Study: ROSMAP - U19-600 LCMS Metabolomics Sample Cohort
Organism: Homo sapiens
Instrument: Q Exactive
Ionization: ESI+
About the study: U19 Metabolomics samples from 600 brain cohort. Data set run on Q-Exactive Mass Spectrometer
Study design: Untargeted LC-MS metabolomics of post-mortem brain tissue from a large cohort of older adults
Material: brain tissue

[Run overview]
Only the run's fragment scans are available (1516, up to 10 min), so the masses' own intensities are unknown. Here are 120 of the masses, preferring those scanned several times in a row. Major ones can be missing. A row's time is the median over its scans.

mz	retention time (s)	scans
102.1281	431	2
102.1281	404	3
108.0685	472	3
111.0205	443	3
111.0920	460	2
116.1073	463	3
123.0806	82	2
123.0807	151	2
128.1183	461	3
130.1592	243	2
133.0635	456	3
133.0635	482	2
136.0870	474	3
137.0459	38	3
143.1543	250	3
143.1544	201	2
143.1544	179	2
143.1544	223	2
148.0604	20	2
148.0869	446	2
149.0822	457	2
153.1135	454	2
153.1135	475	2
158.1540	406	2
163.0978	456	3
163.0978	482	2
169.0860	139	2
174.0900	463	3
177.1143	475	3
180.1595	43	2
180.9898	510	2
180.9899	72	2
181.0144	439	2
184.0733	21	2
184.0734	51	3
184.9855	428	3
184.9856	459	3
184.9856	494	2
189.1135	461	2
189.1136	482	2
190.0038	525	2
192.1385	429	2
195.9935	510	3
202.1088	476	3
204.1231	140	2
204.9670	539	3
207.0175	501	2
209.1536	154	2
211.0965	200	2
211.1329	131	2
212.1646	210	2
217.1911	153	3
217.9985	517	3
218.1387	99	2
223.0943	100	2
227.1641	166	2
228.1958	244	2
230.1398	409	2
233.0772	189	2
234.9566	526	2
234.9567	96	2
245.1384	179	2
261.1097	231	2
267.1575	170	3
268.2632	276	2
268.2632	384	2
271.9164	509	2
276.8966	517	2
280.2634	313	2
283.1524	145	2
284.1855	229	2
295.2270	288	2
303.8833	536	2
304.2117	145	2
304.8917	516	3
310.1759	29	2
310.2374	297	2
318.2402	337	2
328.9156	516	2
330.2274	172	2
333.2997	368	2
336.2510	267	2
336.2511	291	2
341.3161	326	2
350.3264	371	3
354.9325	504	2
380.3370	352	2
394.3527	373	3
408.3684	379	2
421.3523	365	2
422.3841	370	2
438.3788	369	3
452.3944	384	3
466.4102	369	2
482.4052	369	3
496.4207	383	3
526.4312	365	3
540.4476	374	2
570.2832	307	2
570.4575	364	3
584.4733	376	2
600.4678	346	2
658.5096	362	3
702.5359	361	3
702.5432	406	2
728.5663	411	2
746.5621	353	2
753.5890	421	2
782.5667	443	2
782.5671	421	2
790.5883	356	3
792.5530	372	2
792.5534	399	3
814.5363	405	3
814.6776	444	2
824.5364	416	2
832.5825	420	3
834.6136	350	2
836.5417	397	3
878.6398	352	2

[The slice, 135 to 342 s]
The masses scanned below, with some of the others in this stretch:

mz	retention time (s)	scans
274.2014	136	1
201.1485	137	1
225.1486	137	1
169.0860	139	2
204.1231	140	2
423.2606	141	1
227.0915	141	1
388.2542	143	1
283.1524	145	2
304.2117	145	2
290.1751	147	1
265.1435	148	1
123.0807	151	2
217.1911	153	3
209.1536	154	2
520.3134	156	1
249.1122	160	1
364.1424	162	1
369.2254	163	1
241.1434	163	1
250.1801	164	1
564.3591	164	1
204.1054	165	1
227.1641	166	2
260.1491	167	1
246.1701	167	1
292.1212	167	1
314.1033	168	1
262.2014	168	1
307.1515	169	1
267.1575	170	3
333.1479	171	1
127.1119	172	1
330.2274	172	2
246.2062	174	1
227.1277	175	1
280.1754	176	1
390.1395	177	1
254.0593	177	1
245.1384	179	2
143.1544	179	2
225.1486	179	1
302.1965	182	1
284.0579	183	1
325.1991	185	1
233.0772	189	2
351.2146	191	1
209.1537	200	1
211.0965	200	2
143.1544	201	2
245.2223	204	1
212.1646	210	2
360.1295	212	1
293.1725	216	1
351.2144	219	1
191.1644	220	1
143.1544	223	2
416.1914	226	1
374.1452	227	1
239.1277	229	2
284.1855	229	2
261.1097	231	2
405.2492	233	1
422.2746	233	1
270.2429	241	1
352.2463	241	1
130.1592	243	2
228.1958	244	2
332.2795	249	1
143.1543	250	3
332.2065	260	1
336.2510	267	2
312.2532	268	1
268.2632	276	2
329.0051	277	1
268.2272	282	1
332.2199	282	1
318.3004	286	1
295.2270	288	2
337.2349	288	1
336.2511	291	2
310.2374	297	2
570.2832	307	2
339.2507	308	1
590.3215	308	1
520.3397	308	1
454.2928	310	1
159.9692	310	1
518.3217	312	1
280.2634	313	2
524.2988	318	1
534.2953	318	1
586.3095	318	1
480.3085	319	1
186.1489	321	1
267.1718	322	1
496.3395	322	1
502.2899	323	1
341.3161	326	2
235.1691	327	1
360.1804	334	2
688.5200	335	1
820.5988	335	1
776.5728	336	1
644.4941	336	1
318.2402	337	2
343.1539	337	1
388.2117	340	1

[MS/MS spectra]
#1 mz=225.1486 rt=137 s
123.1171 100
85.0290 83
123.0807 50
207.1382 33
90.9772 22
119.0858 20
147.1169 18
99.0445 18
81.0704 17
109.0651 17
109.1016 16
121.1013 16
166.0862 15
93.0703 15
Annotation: Composition C13H21O3+; not identified further. Confidence 1.00.
Annotated peaks:
  m/z 81.0704 C6H9+
  m/z 85.0290 C4H5O2+
  m/z 93.0703 C7H9+
  m/z 99.0445 C5H7O2+
  m/z 109.0651 C7H9O+
  m/z 109.1016 C8H13+
  m/z 119.0858 C9H11+
  m/z 121.1013 C9H13+
  m/z 123.0807 C8H11O+
  m/z 123.1171 C9H15+
  m/z 147.1169 C11H15+ loss of C2H6O3
  m/z 207.1382 C13H19O2+ loss of H2O

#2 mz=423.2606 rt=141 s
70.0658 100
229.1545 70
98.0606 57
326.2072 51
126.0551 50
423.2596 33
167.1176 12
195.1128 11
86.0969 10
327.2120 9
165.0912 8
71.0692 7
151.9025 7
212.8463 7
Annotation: Ion C21H35N4O5+, likely [M+H]+ of C21H34N4O5; structure open. Confidence 0.98. Class: Polypeptides.
Annotated peaks:
  m/z 70.0658 C4H8N+
  m/z 86.0969 C5H12N+
  m/z 98.0606 C5H8NO+
  m/z 126.0551 C6H8NO2+
  m/z 165.0912 C10H13O2+
  m/z 167.1176 C9H15N2O+
  m/z 195.1128 C10H15N2O2+
  m/z 229.1545 C11H21N2O3+
  m/z 423.2596 precursor
Structure candidates for C21H34N4O5 [M+H]+, most likely first:
  CC(C)CC(NC(=O)C1CCCN1C(=O)C1CCCN1C(=O)C1CCCN1)C(=O)O (in silico): 0.09
  CCC(C)C(NC(=O)C1CCCN1C(=O)C1CCCN1C(=O)C1CCCN1)C(=O)O (in silico): 0.09
  none of these: 0.82

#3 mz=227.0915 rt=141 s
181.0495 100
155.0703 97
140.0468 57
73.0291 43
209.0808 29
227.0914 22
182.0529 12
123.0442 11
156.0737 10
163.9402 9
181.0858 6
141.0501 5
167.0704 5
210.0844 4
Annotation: Ion C11H15O5+, likely [M+H]+ of C11H14O5; structure open. Confidence 0.99. Class: Organooxygen compounds.
Annotated peaks:
  m/z 73.0291 C3H5O2+
  m/z 123.0442 C7H7O2+
  m/z 140.0468 C7H8O3+•
  m/z 155.0703 C8H11O3+ loss of C3H4O2
  m/z 167.0704 C9H11O3+ loss of C2H4O2
  m/z 181.0495 C9H9O4+ loss of C2H6O
  m/z 181.0858 C10H13O3+ loss of CH2O2
  m/z 209.0808 C11H13O4+ loss of H2O
  m/z 227.0914 precursor
Structure candidates for C11H14O5 [M+H]+, most likely first:
  COc1cc(C(=O)CCO)cc(OC)c1O: 0.44
  COc1cc(C(=O)CCO)cc(CO)c1O: 0.03
  none of these: 0.53

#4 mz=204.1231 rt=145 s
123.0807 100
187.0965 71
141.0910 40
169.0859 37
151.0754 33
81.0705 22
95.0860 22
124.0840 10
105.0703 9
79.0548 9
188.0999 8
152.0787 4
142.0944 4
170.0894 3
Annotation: Composition C9H18NO4+; not identified further. Confidence 1.00.
Annotated peaks:
  m/z 79.0548 C6H7+
  m/z 81.0705 C6H9+
  m/z 95.0860 C7H11+
  m/z 105.0703 C8H9+
  m/z 123.0807 C8H11O+
  m/z 141.0910 C8H13O2+ loss of CH5NO2
  m/z 151.0754 C9H11O2+ loss of 2 H2O + NH3
  m/z 169.0859 C9H13O3+ loss of H2O + NH3
  m/z 187.0965 C9H15O4+ loss of NH3

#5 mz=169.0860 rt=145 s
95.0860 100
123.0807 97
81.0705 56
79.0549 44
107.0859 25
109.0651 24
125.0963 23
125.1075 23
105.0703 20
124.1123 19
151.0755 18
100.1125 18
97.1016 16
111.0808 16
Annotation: Composition C9H13O3+; not identified further. Confidence 1.00.
Annotated peaks:
  m/z 79.0549 C6H7+ loss of C3H6O3
  m/z 81.0705 C6H9+ loss of C3H4O3
  m/z 95.0860 C7H11+ loss of C2H2O3
  m/z 97.1016 C7H13+ loss of C2O3
  m/z 105.0703 C8H9+ loss of CH2O2 + H2O
  m/z 107.0859 C8H11+ loss of CH2O3
  m/z 109.0651 C7H9O+ loss of C2H4O2
  m/z 111.0808 C7H11O+ loss of C2H2O2
  m/z 123.0807 C8H11O+ loss of CH2O2
  m/z 125.0963 C8H13O+ loss of CO2
  m/z 151.0755 C9H11O2+ loss of H2O

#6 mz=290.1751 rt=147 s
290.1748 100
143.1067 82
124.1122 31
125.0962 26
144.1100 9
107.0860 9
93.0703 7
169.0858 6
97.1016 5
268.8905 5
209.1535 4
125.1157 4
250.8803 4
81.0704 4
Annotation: Composition C17H24NO3+; not identified further. Confidence 0.99.
Annotated peaks:
  m/z 81.0704 C6H9+
  m/z 93.0703 C7H9+
  m/z 97.1016 C7H13+
  m/z 107.0860 C8H11+
  m/z 124.1122 C8H14N+
  m/z 125.0962 C8H13O+
  m/z 143.1067 C8H15O2+
  m/z 169.0858 C9H13O3+
  m/z 209.1535 C13H21O2+ loss of C4H3NO
  m/z 290.1748 precursor

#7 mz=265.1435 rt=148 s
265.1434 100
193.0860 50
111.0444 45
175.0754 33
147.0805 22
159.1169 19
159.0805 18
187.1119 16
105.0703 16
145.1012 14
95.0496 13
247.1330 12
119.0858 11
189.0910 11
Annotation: Composition C15H21O4+; not identified further. Confidence 1.00.
Annotated peaks:
  m/z 95.0496 C6H7O+
  m/z 105.0703 C8H9+
  m/z 111.0444 C6H7O2+
  m/z 119.0858 C9H11+
  m/z 145.1012 C11H13+
  m/z 147.0805 C10H11O+
  m/z 159.0805 C11H11O+
  m/z 159.1169 C12H15+
  m/z 175.0754 C11H11O2+ loss of C4H10O2
  m/z 187.1119 C13H15O+ loss of C2H6O3
  m/z 189.0910 C12H13O2+ loss of C3H8O2
  m/z 193.0860 C11H13O3+ loss of C4H8O
  m/z 247.1330 C15H19O3+ loss of H2O
  m/z 265.1434 precursor

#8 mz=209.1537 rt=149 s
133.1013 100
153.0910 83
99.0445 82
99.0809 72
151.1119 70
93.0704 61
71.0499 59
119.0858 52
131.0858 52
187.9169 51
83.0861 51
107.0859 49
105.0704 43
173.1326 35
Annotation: Precursor ion composition C13H21O2+; no structure assigned.
Annotated peaks:
  m/z 71.0499 C4H7O+
  m/z 83.0861 C6H11+
  m/z 93.0704 C7H9+
  m/z 99.0445 C5H7O2+
  m/z 99.0809 C6H11O+
  m/z 105.0704 C8H9+
  m/z 107.0859 C8H11+
  m/z 119.0858 C9H11+ loss of C4H10O2
  m/z 131.0858 C10H11+
  m/z 133.1013 C10H13+ loss of C3H8O2
  m/z 151.1119 C10H15O+ loss of C3H6O
  m/z 153.0910 C9H13O2+ loss of C4H8
  m/z 173.1326 C13H17+ loss of 2 H2O

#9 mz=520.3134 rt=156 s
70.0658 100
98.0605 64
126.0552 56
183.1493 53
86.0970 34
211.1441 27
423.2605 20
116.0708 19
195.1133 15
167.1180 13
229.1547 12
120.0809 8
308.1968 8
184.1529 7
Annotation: Ion C26H42N5O6+, likely [M+H]+ of C26H41N5O6; structure open. Confidence 0.99. Class: Polypeptides.
Annotated peaks:
  m/z 70.0658 C4H8N+
  m/z 86.0970 C5H12N+
  m/z 98.0605 C5H8NO+
  m/z 116.0708 C5H10NO2+
  m/z 120.0809 C8H10N+
  m/z 126.0552 C6H8NO2+
  m/z 167.1180 C9H15N2O+
  m/z 183.1493 C10H19N2O+
  m/z 195.1133 C10H15N2O2+
  m/z 211.1441 C11H19N2O2+
  m/z 229.1547 C11H21N2O3+
  m/z 308.1968 C16H26N3O3+
  m/z 423.2605 C21H35N4O5+ loss of C5H7NO
Structure candidates for C26H41N5O6 [M+H]+, most likely first:
  CC(C)CC(NC(=O)C1CCCN1C(=O)C1CCCN1C(=O)C1CCCN1)C(=O)N1CCCC1C(=O)O (in silico): 0.11
  none of these: 0.89

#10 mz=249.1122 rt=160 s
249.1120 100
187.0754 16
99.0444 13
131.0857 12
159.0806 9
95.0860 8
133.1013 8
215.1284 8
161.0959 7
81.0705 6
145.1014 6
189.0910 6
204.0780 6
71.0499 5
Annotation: Composition C14H17O4+; not identified further. Confidence 0.97.
Annotated peaks:
  m/z 71.0499 C4H7O+
  m/z 81.0705 C6H9+
  m/z 95.0860 C7H11+
  m/z 99.0444 C5H7O2+
  m/z 131.0857 C10H11+
  m/z 133.1013 C10H13+
  m/z 145.1014 C11H13+
  m/z 159.0806 C11H11O+ loss of C3H6O3
  m/z 161.0959 C11H13O+ loss of C3H4O3
  m/z 187.0754 C12H11O2+ loss of C2H6O2
  m/z 189.0910 C12H13O2+ loss of C2H4O2
  m/z 204.0780 C12H12O3+•
  m/z 249.1120 precursor
Structure candidates for C14H16O4 [M+H]+, most likely first:
  COC(=O)C1C2C=CC(C3C=CC32)C1C(=O)OC: 0.05
  Mycorradicin, CC(C=CC(=O)O)=CC=CC=C(C)C=CC(=O)O: 0.05
  none of these: 0.90

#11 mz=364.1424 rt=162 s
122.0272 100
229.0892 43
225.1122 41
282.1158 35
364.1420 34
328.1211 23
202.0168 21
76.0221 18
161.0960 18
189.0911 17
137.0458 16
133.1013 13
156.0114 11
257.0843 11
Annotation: Ion C15H26NO7S+, likely [M+H]+ of C15H25NO7S; structure open. Confidence 0.97. Class: Carboxylic acids and derivatives.
Annotated peaks:
  m/z 76.0221 C2H6NS+
  m/z 122.0272 C3H8NO2S+
  m/z 133.1013 C10H13+
  m/z 137.0458 C4H9O5+
  m/z 156.0114 C6H6NO2S+
  m/z 161.0960 C11H13O+
  m/z 189.0911 C12H13O2+
  m/z 202.0168 C7H8NO4S+
  m/z 225.1122 C12H17O4+
  m/z 229.0892 C11H17O3S+
  m/z 257.0843 C12H17O4S+
  m/z 282.1158 C14H20NO3S+
  m/z 364.1420 precursor

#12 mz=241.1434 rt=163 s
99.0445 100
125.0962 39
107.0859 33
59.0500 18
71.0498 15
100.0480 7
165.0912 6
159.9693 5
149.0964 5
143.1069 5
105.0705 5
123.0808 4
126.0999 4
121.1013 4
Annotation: Ion C13H21O4+, likely [M+H]+ of C13H20O4; structure open. Confidence 0.85.
Annotated peaks:
  m/z 59.0500 C3H7O+
  m/z 71.0498 C4H7O+
  m/z 99.0445 C5H7O2+
  m/z 105.0705 C8H9+
  m/z 107.0859 C8H11+
  m/z 121.1013 C9H13+
  m/z 123.0808 C8H11O+
  m/z 125.0962 C8H13O+
  m/z 143.1069 C8H15O2+ loss of C5H6O2
  m/z 149.0964 C10H13O+ loss of C3H8O3
  m/z 165.0912 C10H13O2+ loss of C3H8O2
Structure candidates for C13H20O4 [M+H]+, most likely first:
  6,6-dimethylundecane-2,5,7,10-tetrone, CC(=O)CCC(=O)C(C)(C)C(=O)CCC(C)=O (in silico): 0.13
  tridecane-2,5,9,12-tetrone, CC(=O)CCC(=O)CCCC(=O)CCC(C)=O: 0.08
  CC12CCC3(OO1)C(C)(C)CCC(=O)C3(C)O2: 0.03
  none of these: 0.76

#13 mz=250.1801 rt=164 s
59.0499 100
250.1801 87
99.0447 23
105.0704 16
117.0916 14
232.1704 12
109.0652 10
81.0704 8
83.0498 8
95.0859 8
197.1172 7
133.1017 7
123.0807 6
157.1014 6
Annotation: Composition C15H24NO2+; not identified further. Confidence 0.99.
Annotated peaks:
  m/z 59.0499 C3H7O+
  m/z 81.0704 C6H9+
  m/z 83.0498 C5H7O+
  m/z 95.0859 C7H11+
  m/z 99.0447 C5H7O2+
  m/z 105.0704 C8H9+
  m/z 109.0652 C7H9O+
  m/z 117.0916 C6H13O2+
  m/z 123.0807 C8H11O+
  m/z 133.1017 C10H13+
  m/z 157.1014 C12H13+
  m/z 232.1704 C15H22NO+ loss of H2O
  m/z 250.1801 precursor

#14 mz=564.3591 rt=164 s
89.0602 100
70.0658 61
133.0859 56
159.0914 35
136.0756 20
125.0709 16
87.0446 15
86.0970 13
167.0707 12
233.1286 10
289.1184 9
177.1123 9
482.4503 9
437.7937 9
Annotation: Composition C24H54NO13+; not identified further. Confidence 0.97. Class: Organooxygen compounds.
Annotated peaks:
  m/z 87.0446 C4H7O2+
  m/z 89.0602 C4H9O2+
  m/z 133.0859 C6H13O3+
  m/z 167.0707 C9H11O3+
  m/z 177.1123 C8H17O4+

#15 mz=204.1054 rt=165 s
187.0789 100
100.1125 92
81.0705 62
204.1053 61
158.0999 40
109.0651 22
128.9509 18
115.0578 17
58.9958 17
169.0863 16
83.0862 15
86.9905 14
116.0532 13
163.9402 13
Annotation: Ion C9H18NO2S+, likely [M+H]+ of C9H17NO2S; structure open. Confidence 0.96. Class: Carboxylic acids and derivatives.
Annotated peaks:
  m/z 58.9958 C2H3S+
  m/z 81.0705 C6H9+
  m/z 83.0862 C6H11+
  m/z 86.9905 C3H3OS+
  m/z 100.1125 C6H14N+
  m/z 109.0651 C7H9O+
  m/z 115.0578 C6H11S+ loss of C3H7NO2
  m/z 116.0532 C5H10NS+ loss of C4H8O2
  m/z 158.0999 C8H16NS+ loss of CH2O2
  m/z 187.0789 C9H15O2S+ loss of NH3
  m/z 204.1053 precursor
Structure candidates for C9H17NO2S [M+H]+, most likely first:
  2-pentyl-1,3-thiazolidine-4-carboxylic acid, CCCCCC1NC(C(=O)O)CS1: 0.27
  2-pentan-2-yl-1,3-thiazolidine-4-carboxylic acid, CCCC(C)C1NC(C(=O)O)CS1: 0.12
  CC(C)CCC1NC(C(=O)O)CS1 (in silico): 0.04
  CCC(C)CC1NC(C(=O)O)CS1 (in silico): 0.03
  none of these: 0.54

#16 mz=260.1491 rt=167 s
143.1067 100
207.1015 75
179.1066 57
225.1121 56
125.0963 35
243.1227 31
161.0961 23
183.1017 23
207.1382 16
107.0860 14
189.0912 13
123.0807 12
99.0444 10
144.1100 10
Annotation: Ion C12H22NO5+, likely [M+NH4]+ of C12H18O5; structure open. Confidence 0.98.
Annotated peaks:
  m/z 99.0444 C5H7O2+
  m/z 107.0860 C8H11+
  m/z 123.0807 C8H11O+
  m/z 125.0963 C8H13O+
  m/z 143.1067 C8H15O2+
  m/z 161.0961 C11H13O+
  m/z 179.1066 C11H15O2+
  m/z 183.1017 C10H15O3+ loss of C2H7NO2
  m/z 189.0912 C12H13O2+
  m/z 207.1015 C12H15O3+ loss of 2 H2O + NH3
  m/z 225.1121 C12H17O4+ loss of H2O + NH3
  m/z 243.1227 C12H19O5+ loss of NH3

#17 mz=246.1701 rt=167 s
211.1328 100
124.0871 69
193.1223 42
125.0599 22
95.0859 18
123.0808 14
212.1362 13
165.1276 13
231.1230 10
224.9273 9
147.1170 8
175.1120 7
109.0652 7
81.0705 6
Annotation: Ion C12H24NO4+, likely [M+NH4]+ of C12H20O4; structure open. Confidence 0.99.
Annotated peaks:
  m/z 81.0705 C6H9+
  m/z 95.0859 C7H11+
  m/z 109.0652 C7H9O+
  m/z 123.0808 C8H11O+
  m/z 125.0599 C7H9O2+
  m/z 147.1170 C11H15+
  m/z 165.1276 C11H17O+
  m/z 175.1120 C12H15O+
  m/z 193.1223 C12H17O2+ loss of 2 H2O + NH3
  m/z 211.1328 C12H19O3+ loss of H2O + NH3

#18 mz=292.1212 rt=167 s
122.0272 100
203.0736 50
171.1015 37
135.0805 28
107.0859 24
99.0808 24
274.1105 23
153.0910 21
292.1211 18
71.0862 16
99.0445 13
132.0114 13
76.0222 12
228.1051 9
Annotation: Ion C12H22NO5S+, likely [M+H]+ of C12H21NO5S; structure open. Confidence 0.99. Class: Carboxylic acids and derivatives.
Annotated peaks:
  m/z 71.0862 C5H11+
  m/z 76.0222 C2H6NS+
  m/z 99.0445 C5H7O2+
  m/z 99.0808 C6H11O+
  m/z 107.0859 C8H11+
  m/z 122.0272 C3H8NO2S+
  m/z 132.0114 C4H6NO2S+
  m/z 135.0805 C9H11O+
  m/z 153.0910 C9H13O2+
  m/z 171.1015 C9H15O3+
  m/z 203.0736 C9H15O3S+ loss of C3H7NO2
  m/z 228.1051 C11H18NO2S+ loss of CH2O2 + H2O
  m/z 292.1211 precursor

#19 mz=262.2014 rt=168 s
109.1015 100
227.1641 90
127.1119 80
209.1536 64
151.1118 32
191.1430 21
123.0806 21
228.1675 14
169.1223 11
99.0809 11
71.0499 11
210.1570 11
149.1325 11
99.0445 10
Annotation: Ion C13H28NO4+, likely [M+NH4]+ of C13H24O4; structure open. Confidence 0.99.
Annotated peaks:
  m/z 71.0499 C4H7O+
  m/z 99.0445 C5H7O2+
  m/z 99.0809 C6H11O+
  m/z 109.1015 C8H13+
  m/z 123.0806 C8H11O+
  m/z 127.1119 C8H15O+
  m/z 149.1325 C11H17+
  m/z 151.1118 C10H15O+
  m/z 169.1223 C10H17O2+
  m/z 191.1430 C13H19O+
  m/z 209.1536 C13H21O2+ loss of 2 H2O + NH3
  m/z 227.1641 C13H23O3+ loss of H2O + NH3
Structure candidates for C13H24O4 [M+NH4]+, most likely first:
  CC(=O)CCC(O)C1(C)CCC(C(C)(C)O)O1: 0.11
  none of these: 0.89

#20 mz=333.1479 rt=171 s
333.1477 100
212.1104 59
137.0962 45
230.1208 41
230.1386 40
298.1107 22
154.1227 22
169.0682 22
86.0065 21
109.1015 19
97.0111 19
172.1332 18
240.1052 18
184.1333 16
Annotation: Ion C14H25N2O5S+, likely [M+H]+ of C14H24N2O5S; structure open. Confidence 0.91. Class: Carboxylic acids and derivatives.
Annotated peaks:
  m/z 86.0065 C3H4NS+
  m/z 97.0111 C5H5S+
  m/z 109.1015 C8H13+
  m/z 137.0962 C9H13O+
  m/z 154.1227 C9H16NO+
  m/z 169.0682 C9H13OS+
  m/z 172.1332 C9H18NO2+
  m/z 184.1333 C10H18NO2+
  m/z 212.1104 C11H18NOS+
  m/z 230.1208 C11H20NO2S+
  m/z 230.1386 C11H20NO4+
  m/z 240.1052 C12H18NO2S+ loss of C2H7NO3
  m/z 298.1107 C14H20NO4S+ loss of H2O + NH3
  m/z 333.1477 precursor
Structure candidates for C14H24N2O5S [M+H]+, most likely first:
  O=C(O)CCCCCCCC1NC(C(=O)NCC(=O)O)CS1 (in silico): 0.17
  none of these: 0.83

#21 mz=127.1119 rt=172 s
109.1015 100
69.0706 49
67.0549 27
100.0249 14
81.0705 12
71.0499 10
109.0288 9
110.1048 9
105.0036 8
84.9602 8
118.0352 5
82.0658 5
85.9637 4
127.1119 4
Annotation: Composition C8H15O+; not identified further. Confidence 1.00.
Annotated peaks:
  m/z 67.0549 C5H7+ loss of C3H8O
  m/z 69.0706 C5H9+ loss of C3H6O
  m/z 71.0499 C4H7O+ loss of C4H8
  m/z 81.0705 C6H9+ loss of C2H6O
  m/z 109.1015 C8H13+ loss of H2O
  m/z 127.1119 precursor
Structure candidates for C8H14O [M+H]+, most likely first:
  sulcatone, CC(=O)CCC=C(C)C: 0.17
  5-Octen-2-one, CCC=CCCC(C)=O: 0.05
  5-Methyl-5-hepten-2-one, CC=C(C)CCC(C)=O: 0.05
  none of these: 0.73

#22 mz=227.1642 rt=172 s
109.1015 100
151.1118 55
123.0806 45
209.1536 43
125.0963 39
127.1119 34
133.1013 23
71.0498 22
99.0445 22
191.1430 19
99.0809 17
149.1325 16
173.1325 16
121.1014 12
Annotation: Appears at about the same time as scan 19, and together they fit one molecule, C13H24O4, as [M+NH4]+ there and [M+H-H2O]+ here. So this ion is probably C13H23O3+.
Annotated peaks:
  m/z 71.0498 C4H7O+
  m/z 99.0445 C5H7O2+
  m/z 99.0809 C6H11O+
  m/z 109.1015 C8H13+
  m/z 121.1014 C9H13+
  m/z 123.0806 C8H11O+
  m/z 125.0963 C8H13O+
  m/z 127.1119 C8H15O+
  m/z 133.1013 C10H13+
  m/z 149.1325 C11H17+ loss of C2H6O3
  m/z 151.1118 C10H15O+ loss of C3H8O2
  m/z 173.1325 C13H17+ loss of 3 H2O
  m/z 191.1430 C13H19O+ loss of 2 H2O
  m/z 209.1536 C13H21O2+ loss of H2O

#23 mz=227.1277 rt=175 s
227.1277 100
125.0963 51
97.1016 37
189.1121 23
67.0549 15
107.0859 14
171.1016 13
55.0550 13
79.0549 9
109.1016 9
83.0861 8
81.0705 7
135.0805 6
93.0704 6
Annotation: Composition C12H19O4+; not identified further. Confidence 1.00.
Annotated peaks:
  m/z 55.0550 C4H7+
  m/z 67.0549 C5H7+
  m/z 79.0549 C6H7+
  m/z 81.0705 C6H9+
  m/z 83.0861 C6H11+
  m/z 93.0704 C7H9+
  m/z 97.1016 C7H13+
  m/z 107.0859 C8H11+
  m/z 109.1016 C8H13+
  m/z 125.0963 C8H13O+
  m/z 135.0805 C9H11O+ loss of C3H8O3
  m/z 171.1016 C9H15O3+ loss of C3H4O
  m/z 189.1121 C9H17O4+ loss of C3H2
  m/z 227.1277 precursor

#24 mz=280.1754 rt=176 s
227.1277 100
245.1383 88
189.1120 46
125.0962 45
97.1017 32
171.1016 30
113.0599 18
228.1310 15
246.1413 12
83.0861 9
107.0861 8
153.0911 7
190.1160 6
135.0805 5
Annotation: Ion C12H26NO6+, likely [M+NH4]+ of C12H22O6; structure open. Confidence 1.00.
Annotated peaks:
  m/z 83.0861 C6H11+
  m/z 97.1017 C7H13+
  m/z 107.0861 C8H11+
  m/z 113.0599 C6H9O2+
  m/z 125.0962 C8H13O+
  m/z 135.0805 C9H11O+
  m/z 153.0911 C9H13O2+
  m/z 171.1016 C9H15O3+
  m/z 189.1120 C9H17O4+ loss of C3H9NO2
  m/z 227.1277 C12H19O4+ loss of 2 H2O + NH3
  m/z 245.1383 C12H21O5+ loss of H2O + NH3

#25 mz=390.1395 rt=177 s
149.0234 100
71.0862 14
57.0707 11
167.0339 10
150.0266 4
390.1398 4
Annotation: Level 4: C16H20O10 | [M+NH4]+.
Annotated peaks:
  m/z 57.0707 C4H9+
  m/z 71.0862 C5H11+
  m/z 149.0234 C8H5O3+
  m/z 167.0339 C8H7O4+
  m/z 390.1398 precursor

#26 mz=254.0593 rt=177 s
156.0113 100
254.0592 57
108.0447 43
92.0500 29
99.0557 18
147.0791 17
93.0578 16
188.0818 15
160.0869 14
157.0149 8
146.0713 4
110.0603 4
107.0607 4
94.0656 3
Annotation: Composition C10H12N3O3S+; not identified further. Confidence 1.00. Class: Benzene and substituted derivatives.
Annotated peaks:
  m/z 92.0500 C6H6N+
  m/z 93.0578 C6H7N+•
  m/z 99.0557 C4H7N2O+
  m/z 108.0447 C6H6NO+
  m/z 146.0713 C8H8N3+
  m/z 147.0791 C8H9N3+•
  m/z 156.0113 C6H6NO2S+ loss of C4H6N2O
  m/z 160.0869 C9H10N3+ loss of CH2O3S
  m/z 188.0818 C10H10N3O+ loss of H2O2S
  m/z 254.0592 precursor

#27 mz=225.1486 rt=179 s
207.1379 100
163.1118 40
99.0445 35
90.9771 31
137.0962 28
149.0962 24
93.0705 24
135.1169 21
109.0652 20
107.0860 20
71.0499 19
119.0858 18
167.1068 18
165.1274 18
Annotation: Ion C13H21O3+, likely [M+H]+ of C13H20O3; structure open. Confidence 0.94.
Annotated peaks:
  m/z 71.0499 C4H7O+
  m/z 93.0705 C7H9+
  m/z 99.0445 C5H7O2+
  m/z 107.0860 C8H11+
  m/z 109.0652 C7H9O+
  m/z 119.0858 C9H11+
  m/z 135.1169 C10H15+ loss of C3H6O3
  m/z 137.0962 C9H13O+ loss of C4H8O2
  m/z 149.0962 C10H13O+ loss of C3H8O2
  m/z 163.1118 C11H15O+ loss of C2H6O2
  m/z 165.1274 C11H17O+ loss of C2H4O2
  m/z 167.1068 C10H15O2+ loss of C3H6O
  m/z 207.1379 C13H19O2+ loss of H2O

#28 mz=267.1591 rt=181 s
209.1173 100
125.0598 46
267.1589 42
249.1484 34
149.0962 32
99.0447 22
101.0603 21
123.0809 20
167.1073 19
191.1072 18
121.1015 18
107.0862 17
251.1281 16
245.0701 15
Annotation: This mass peaks at the same time as that of scan 19, and the two masses fit one molecule, C13H24O4, as [M+NH4]+ there and [M+Na]+ here. Without that clue: Composition C15H23O4+; not identified further. Confidence 1.00.
Annotated peaks:
  m/z 99.0447 C5H7O2+
  m/z 101.0603 C5H9O2+
  m/z 107.0862 C8H11+
  m/z 121.1015 C9H13+
  m/z 123.0809 C8H11O+
  m/z 125.0598 C7H9O2+
  m/z 149.0962 C10H13O+
  m/z 167.1073 C10H15O2+
  m/z 191.1072 C12H15O2+ loss of C3H8O2
  m/z 209.1173 C12H17O3+ loss of C3H6O
  m/z 249.1484 C15H21O3+ loss of H2O
  m/z 251.1281 C14H19O4+ loss of CH4
  m/z 267.1589 precursor

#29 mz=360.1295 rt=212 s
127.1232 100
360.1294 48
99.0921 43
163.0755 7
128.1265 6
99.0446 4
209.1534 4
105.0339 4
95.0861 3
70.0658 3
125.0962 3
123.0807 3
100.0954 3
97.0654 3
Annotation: Ion C19H23ClN3S+, likely [M+H]+ of C19H22ClN3S; structure open. Confidence 0.98. Class: Benzothiazines.
Annotated peaks:
  m/z 99.0921 C5H11N2+
  m/z 127.1232 C7H15N2+
  m/z 360.1294 precursor
Structure candidates for C19H22ClN3S [M+H]+, most likely first:
  2-chloro-10-(3-piperazin-1-ylpropyl)phenothiazine, Clc1ccc2c(c1)N(CCCN1CCNCC1)c1ccccc1S2: 0.43
  Clc1cccc2c1Sc1ccccc1N2CCCN1CCNCC1 (in silico): 0.04
  none of these: 0.53

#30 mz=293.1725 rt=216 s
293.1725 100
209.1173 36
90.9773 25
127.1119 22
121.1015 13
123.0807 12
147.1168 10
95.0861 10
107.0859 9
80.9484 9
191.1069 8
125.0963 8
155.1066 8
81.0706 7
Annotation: Composition C15H26NaO4+; not identified further. Another ion of the same compound would help confirm this. Confidence 0.94.
Annotated peaks:
  m/z 81.0706 C6H9+
  m/z 95.0861 C7H11+
  m/z 107.0859 C8H11+
  m/z 121.1015 C9H13+
  m/z 123.0807 C8H11O+
  m/z 125.0963 C8H13O+
  m/z 127.1119 C8H15O+
  m/z 147.1168 C11H15+
  m/z 155.1066 C9H15O2+
  m/z 191.1069 C12H15O2+
  m/z 209.1173 C12H17O3+
  m/z 293.1725 precursor

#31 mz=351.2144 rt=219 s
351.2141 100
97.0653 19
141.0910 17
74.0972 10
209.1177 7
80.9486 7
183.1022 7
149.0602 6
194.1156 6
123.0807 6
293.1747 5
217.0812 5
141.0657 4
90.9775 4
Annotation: Ion C18H32NaO5+, likely [M+Na]+ of C18H32O5; structure open. Another ion of the same compound would help confirm this. Confidence 0.91.
Annotated peaks:
  m/z 97.0653 C6H9O+
  m/z 123.0807 C8H11O+
  m/z 141.0910 C8H13O2+
  m/z 149.0602 C9H9O2+
  m/z 183.1022 C10H15O3+
  m/z 209.1177 C12H17O3+
  m/z 351.2141 precursor

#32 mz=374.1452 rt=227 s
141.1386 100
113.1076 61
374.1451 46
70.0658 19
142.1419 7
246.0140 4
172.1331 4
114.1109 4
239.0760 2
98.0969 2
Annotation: Neutral formula C20H24ClN3S ([M+H]+); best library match prochlorperazine, SMILES CN1CCN(CCCN2c3ccccc3Sc3ccc(Cl)cc32)CC1.
Annotated peaks:
  m/z 70.0658 C4H8N+
  m/z 98.0969 C6H12N+
  m/z 113.1076 C6H13N2+
  m/z 141.1386 C8H17N2+
  m/z 246.0140 C13H9ClNS+
  m/z 374.1451 precursor

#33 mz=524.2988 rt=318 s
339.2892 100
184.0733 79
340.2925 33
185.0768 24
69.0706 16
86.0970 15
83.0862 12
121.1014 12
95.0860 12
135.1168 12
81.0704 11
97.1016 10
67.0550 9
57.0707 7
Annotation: Composition C24H47NO9P+; not identified further. Confidence 0.91. Class: Glycerophospholipids.
Annotated peaks:
  m/z 57.0707 C4H9+
  m/z 67.0550 C5H7+
  m/z 69.0706 C5H9+
  m/z 81.0704 C6H9+
  m/z 83.0862 C6H11+
  m/z 86.0970 C5H12N+
  m/z 95.0860 C7H11+
  m/z 97.1016 C7H13+
  m/z 121.1014 C9H13+
  m/z 135.1168 C10H15+
  m/z 184.0733 C5H15NO4P+

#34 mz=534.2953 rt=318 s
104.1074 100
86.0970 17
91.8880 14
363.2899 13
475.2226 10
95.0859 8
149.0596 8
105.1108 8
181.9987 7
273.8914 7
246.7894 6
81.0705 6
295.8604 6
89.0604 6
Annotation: Probably LPC 16:0, C24H50NO7P, as [M+K]+. Confidence 0.72.
Annotated peaks:
  m/z 81.0705 C6H9+
  m/z 86.0970 C5H12N+
  m/z 95.0859 C7H11+
  m/z 104.1074 C5H14NO+
  m/z 149.0596 C9H9O2+
  m/z 181.9987 C2H10KNO4P+
  m/z 363.2899 C23H39O3+
  m/z 475.2226 C21H41KO7P+ loss of C3H9N

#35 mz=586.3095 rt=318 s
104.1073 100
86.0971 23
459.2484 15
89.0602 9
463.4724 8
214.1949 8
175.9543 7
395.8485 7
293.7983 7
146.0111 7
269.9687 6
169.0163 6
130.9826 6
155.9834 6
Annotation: Fragments with one fitting formula: 104.1073 C5H14NO+, 89.0602 C4H9O2+, 86.0971 C5H12N+. Often a marker: 104.1073 (choline), 86.0971 (leucine or isoleucine immonium); isomers are possible.

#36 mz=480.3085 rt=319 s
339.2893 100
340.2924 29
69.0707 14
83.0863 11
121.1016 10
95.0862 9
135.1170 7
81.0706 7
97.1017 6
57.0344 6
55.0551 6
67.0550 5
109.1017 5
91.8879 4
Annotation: Lipid: LPE 18:1 (C23H46NO7P, [M+H]+). The chain is known only by its carbons and double bonds.
Annotated peaks:
  m/z 55.0551 C4H7+
  m/z 57.0344 C3H5O+
  m/z 67.0550 C5H7+
  m/z 69.0707 C5H9+
  m/z 81.0706 C6H9+
  m/z 83.0863 C6H11+
  m/z 95.0862 C7H11+
  m/z 97.1017 C7H13+
  m/z 109.1017 C8H13+
  m/z 121.1016 C9H13+
  m/z 135.1170 C10H15+

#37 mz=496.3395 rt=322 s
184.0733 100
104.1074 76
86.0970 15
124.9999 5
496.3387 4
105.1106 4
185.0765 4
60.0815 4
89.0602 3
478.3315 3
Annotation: Comes out with scan 34, and the two masses fit one molecule, C24H50NO7P, as [M+K]+ there and [M+H]+ here. Level 3: LPC 16:0 | C24H50NO7P | [M+H]+. Branching and the place of the chain on the backbone are not determined.
Annotated peaks:
  m/z 86.0970 C5H12N+
  m/z 104.1074 C5H14NO+
  m/z 124.9999 C2H6O4P+
  m/z 184.0733 C5H15NO4P+
  m/z 496.3387 precursor

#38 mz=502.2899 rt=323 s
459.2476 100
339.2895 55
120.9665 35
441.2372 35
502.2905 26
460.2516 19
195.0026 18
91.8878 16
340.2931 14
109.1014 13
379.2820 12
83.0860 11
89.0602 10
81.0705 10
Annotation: Elutes with scan 36, and the two masses fit one molecule, C23H46NO7P, as [M+H]+ there and [M+Na]+ here. C23H46NO7P, seen as [M+Na]+: LPE 18:1. Compound class: lysophosphatidylethanolamine.
Annotated peaks:
  m/z 81.0705 C6H9+
  m/z 83.0860 C6H11+
  m/z 89.0602 C4H9O2+
  m/z 109.1014 C8H13+
  m/z 195.0026 C3H9NaO6P+
  m/z 339.2895 C21H39O3+
  m/z 379.2820 C21H40NaO4+
  m/z 502.2905 precursor

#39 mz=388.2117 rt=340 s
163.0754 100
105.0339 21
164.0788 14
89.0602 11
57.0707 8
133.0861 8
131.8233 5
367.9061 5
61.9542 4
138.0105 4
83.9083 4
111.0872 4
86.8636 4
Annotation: Ion C22H30NO5+, likely [M+NH4]+ of C22H26O5; structure open. Confidence 0.94.
Annotated peaks:
  m/z 57.0707 C4H9+
  m/z 105.0339 C7H5O+
  m/z 163.0754 C10H11O2+

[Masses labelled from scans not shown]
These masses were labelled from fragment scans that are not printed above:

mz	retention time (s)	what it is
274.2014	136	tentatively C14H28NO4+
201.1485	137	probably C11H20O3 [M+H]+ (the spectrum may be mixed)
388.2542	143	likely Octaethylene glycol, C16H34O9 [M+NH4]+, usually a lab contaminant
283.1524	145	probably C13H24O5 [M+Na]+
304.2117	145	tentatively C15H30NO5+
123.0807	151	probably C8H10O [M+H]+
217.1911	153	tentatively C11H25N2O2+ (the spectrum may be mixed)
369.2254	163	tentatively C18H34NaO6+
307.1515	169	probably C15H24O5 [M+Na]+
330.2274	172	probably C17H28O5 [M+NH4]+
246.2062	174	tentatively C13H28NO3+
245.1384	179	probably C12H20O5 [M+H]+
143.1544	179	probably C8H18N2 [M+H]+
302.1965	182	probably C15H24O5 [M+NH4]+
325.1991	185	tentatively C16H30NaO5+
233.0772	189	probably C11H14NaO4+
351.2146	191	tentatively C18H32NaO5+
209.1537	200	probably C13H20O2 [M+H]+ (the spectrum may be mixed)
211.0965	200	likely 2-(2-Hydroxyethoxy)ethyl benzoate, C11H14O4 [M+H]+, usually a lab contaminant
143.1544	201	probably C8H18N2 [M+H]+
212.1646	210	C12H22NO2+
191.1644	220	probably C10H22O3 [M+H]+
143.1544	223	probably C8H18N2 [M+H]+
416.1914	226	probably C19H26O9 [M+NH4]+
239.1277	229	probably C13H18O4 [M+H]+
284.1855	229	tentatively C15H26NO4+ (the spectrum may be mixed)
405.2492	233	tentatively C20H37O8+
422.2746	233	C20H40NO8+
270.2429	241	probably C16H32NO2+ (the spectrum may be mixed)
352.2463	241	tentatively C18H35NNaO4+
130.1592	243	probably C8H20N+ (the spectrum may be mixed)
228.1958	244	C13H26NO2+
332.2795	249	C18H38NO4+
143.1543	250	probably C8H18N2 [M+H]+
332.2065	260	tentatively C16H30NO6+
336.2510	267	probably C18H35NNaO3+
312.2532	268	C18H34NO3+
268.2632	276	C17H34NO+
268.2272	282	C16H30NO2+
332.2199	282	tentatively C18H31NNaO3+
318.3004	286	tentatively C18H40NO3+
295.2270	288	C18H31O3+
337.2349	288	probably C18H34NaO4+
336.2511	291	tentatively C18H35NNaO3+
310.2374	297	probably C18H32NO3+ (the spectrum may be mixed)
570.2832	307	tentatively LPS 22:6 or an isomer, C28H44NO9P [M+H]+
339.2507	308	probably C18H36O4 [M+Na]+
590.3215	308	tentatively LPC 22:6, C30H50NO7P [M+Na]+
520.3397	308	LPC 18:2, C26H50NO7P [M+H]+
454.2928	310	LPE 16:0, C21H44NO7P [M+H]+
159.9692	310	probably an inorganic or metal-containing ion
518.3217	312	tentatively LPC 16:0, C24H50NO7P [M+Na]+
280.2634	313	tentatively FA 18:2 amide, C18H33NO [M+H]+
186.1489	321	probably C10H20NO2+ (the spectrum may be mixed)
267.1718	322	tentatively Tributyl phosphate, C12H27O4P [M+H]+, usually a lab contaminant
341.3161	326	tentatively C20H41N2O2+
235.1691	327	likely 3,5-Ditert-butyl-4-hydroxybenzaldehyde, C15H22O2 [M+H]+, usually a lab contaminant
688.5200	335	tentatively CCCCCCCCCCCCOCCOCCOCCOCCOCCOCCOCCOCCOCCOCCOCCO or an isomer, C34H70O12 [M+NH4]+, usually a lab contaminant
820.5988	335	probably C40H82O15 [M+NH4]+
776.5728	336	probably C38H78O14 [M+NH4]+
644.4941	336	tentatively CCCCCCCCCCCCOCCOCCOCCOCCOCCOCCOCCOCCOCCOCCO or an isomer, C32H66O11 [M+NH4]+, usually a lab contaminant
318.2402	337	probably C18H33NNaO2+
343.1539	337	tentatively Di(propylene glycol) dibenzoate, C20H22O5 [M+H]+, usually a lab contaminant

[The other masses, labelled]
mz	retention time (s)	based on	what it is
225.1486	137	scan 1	C13H21O3+
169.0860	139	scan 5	C9H13O3+
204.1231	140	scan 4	C9H18NO4+
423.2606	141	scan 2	probably C21H34N4O5 [M+H]+
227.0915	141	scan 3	probably C11H14O5 [M+H]+
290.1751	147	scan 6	C17H24NO3+
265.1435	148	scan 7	C15H21O4+
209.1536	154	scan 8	C13H21O2+
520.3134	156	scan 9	probably C26H41N5O6 [M+H]+
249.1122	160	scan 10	C14H17O4+
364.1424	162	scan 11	probably C15H25NO7S [M+H]+
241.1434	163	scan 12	probably C13H20O4 [M+H]+
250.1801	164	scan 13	C15H24NO2+
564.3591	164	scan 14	C24H54NO13+
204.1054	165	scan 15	probably C9H17NO2S [M+H]+
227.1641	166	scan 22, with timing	probably [M+H-H2O]+ of the molecule that gives 262.2014 (C13H24O4)
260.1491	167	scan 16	probably C12H18O5 [M+NH4]+
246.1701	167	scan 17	probably C12H20O4 [M+NH4]+
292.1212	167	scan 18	probably C12H21NO5S [M+H]+
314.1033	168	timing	probably [M+Na]+ of the molecule that gives 292.1212 (C12H21NO5S)
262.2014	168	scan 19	probably C13H24O4 [M+NH4]+
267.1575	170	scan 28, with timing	C15H23O4+, though it may just be [M+Na]+ of the molecule that gives 262.2014 (C13H24O4)
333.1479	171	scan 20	probably C14H24N2O5S [M+H]+
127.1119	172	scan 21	C8H15O+
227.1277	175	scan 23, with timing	probably [M+H-2H2O]+ of the molecule that gives 280.1754 (C12H22O6)
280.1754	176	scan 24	probably C12H22O6 [M+NH4]+
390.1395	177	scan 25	probably C16H20O10 [M+NH4]+
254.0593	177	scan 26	C10H12N3O3S+
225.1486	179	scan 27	probably C13H20O3 [M+H]+
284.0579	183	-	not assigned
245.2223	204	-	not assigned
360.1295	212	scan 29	probably C19H22ClN3S [M+H]+
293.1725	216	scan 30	probably C15H26NaO4+
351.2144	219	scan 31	probably C18H32O5 [M+Na]+
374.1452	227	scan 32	putatively prochlorperazine, C20H24ClN3S [M+H]+
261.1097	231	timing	probably [M+Na]+ of the molecule that gives 239.1277 (C13H18O4)
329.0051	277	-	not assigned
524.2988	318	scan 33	C24H47NO9P+
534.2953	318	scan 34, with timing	probably [M+K]+ of the molecule that gives 496.3395 (LPC 16:0)
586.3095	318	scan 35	not assigned
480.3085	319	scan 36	LPE 18:1, C23H46NO7P [M+H]+
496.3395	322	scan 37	LPC 16:0, C24H50NO7P [M+H]+
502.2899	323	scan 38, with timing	probably [M+Na]+ of the molecule that gives 480.3085 (LPE 18:1)
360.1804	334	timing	probably [M+NH4]+ of the molecule that gives 343.1539 (tentatively Di(propylene glycol) dibenzoate), usually a lab contaminant
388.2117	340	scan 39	probably C22H26O5 [M+NH4]+

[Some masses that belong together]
- At 167 s, 2 masses probably come from one molecule, C12H21NO5S: 292.1212 [M+H]+ and 314.1033 [M+Na]+.
- At 168 s, 2 masses probably come from one molecule, C13H24O4: 262.2014 [M+NH4]+ and 227.1641 [M+H-H2O]+.
- At 176 s, 2 masses probably come from one molecule, C12H22O6: 280.1754 [M+NH4]+ and 227.1277 [M+H-2H2O]+.
- At 229 s, 2 masses probably come from one molecule, C13H18O4: 239.1277 [M+H]+ and 261.1097 [M+Na]+.
- At 319 s, 2 masses probably come from one molecule, LPE 18:1 (C23H46NO7P): 480.3085 [M+H]+ and 502.2899 [M+Na]+.
- At 322 s, 2 masses probably come from one molecule, LPC 16:0 (C24H50NO7P): 496.3395 [M+H]+ and 534.2953 [M+K]+.
- At 337 s, 2 masses probably come from one molecule, tentatively Di(propylene glycol) dibenzoate (C20H22O5), usually a lab contaminant: 343.1539 [M+H]+ and 360.1804 [M+NH4]+.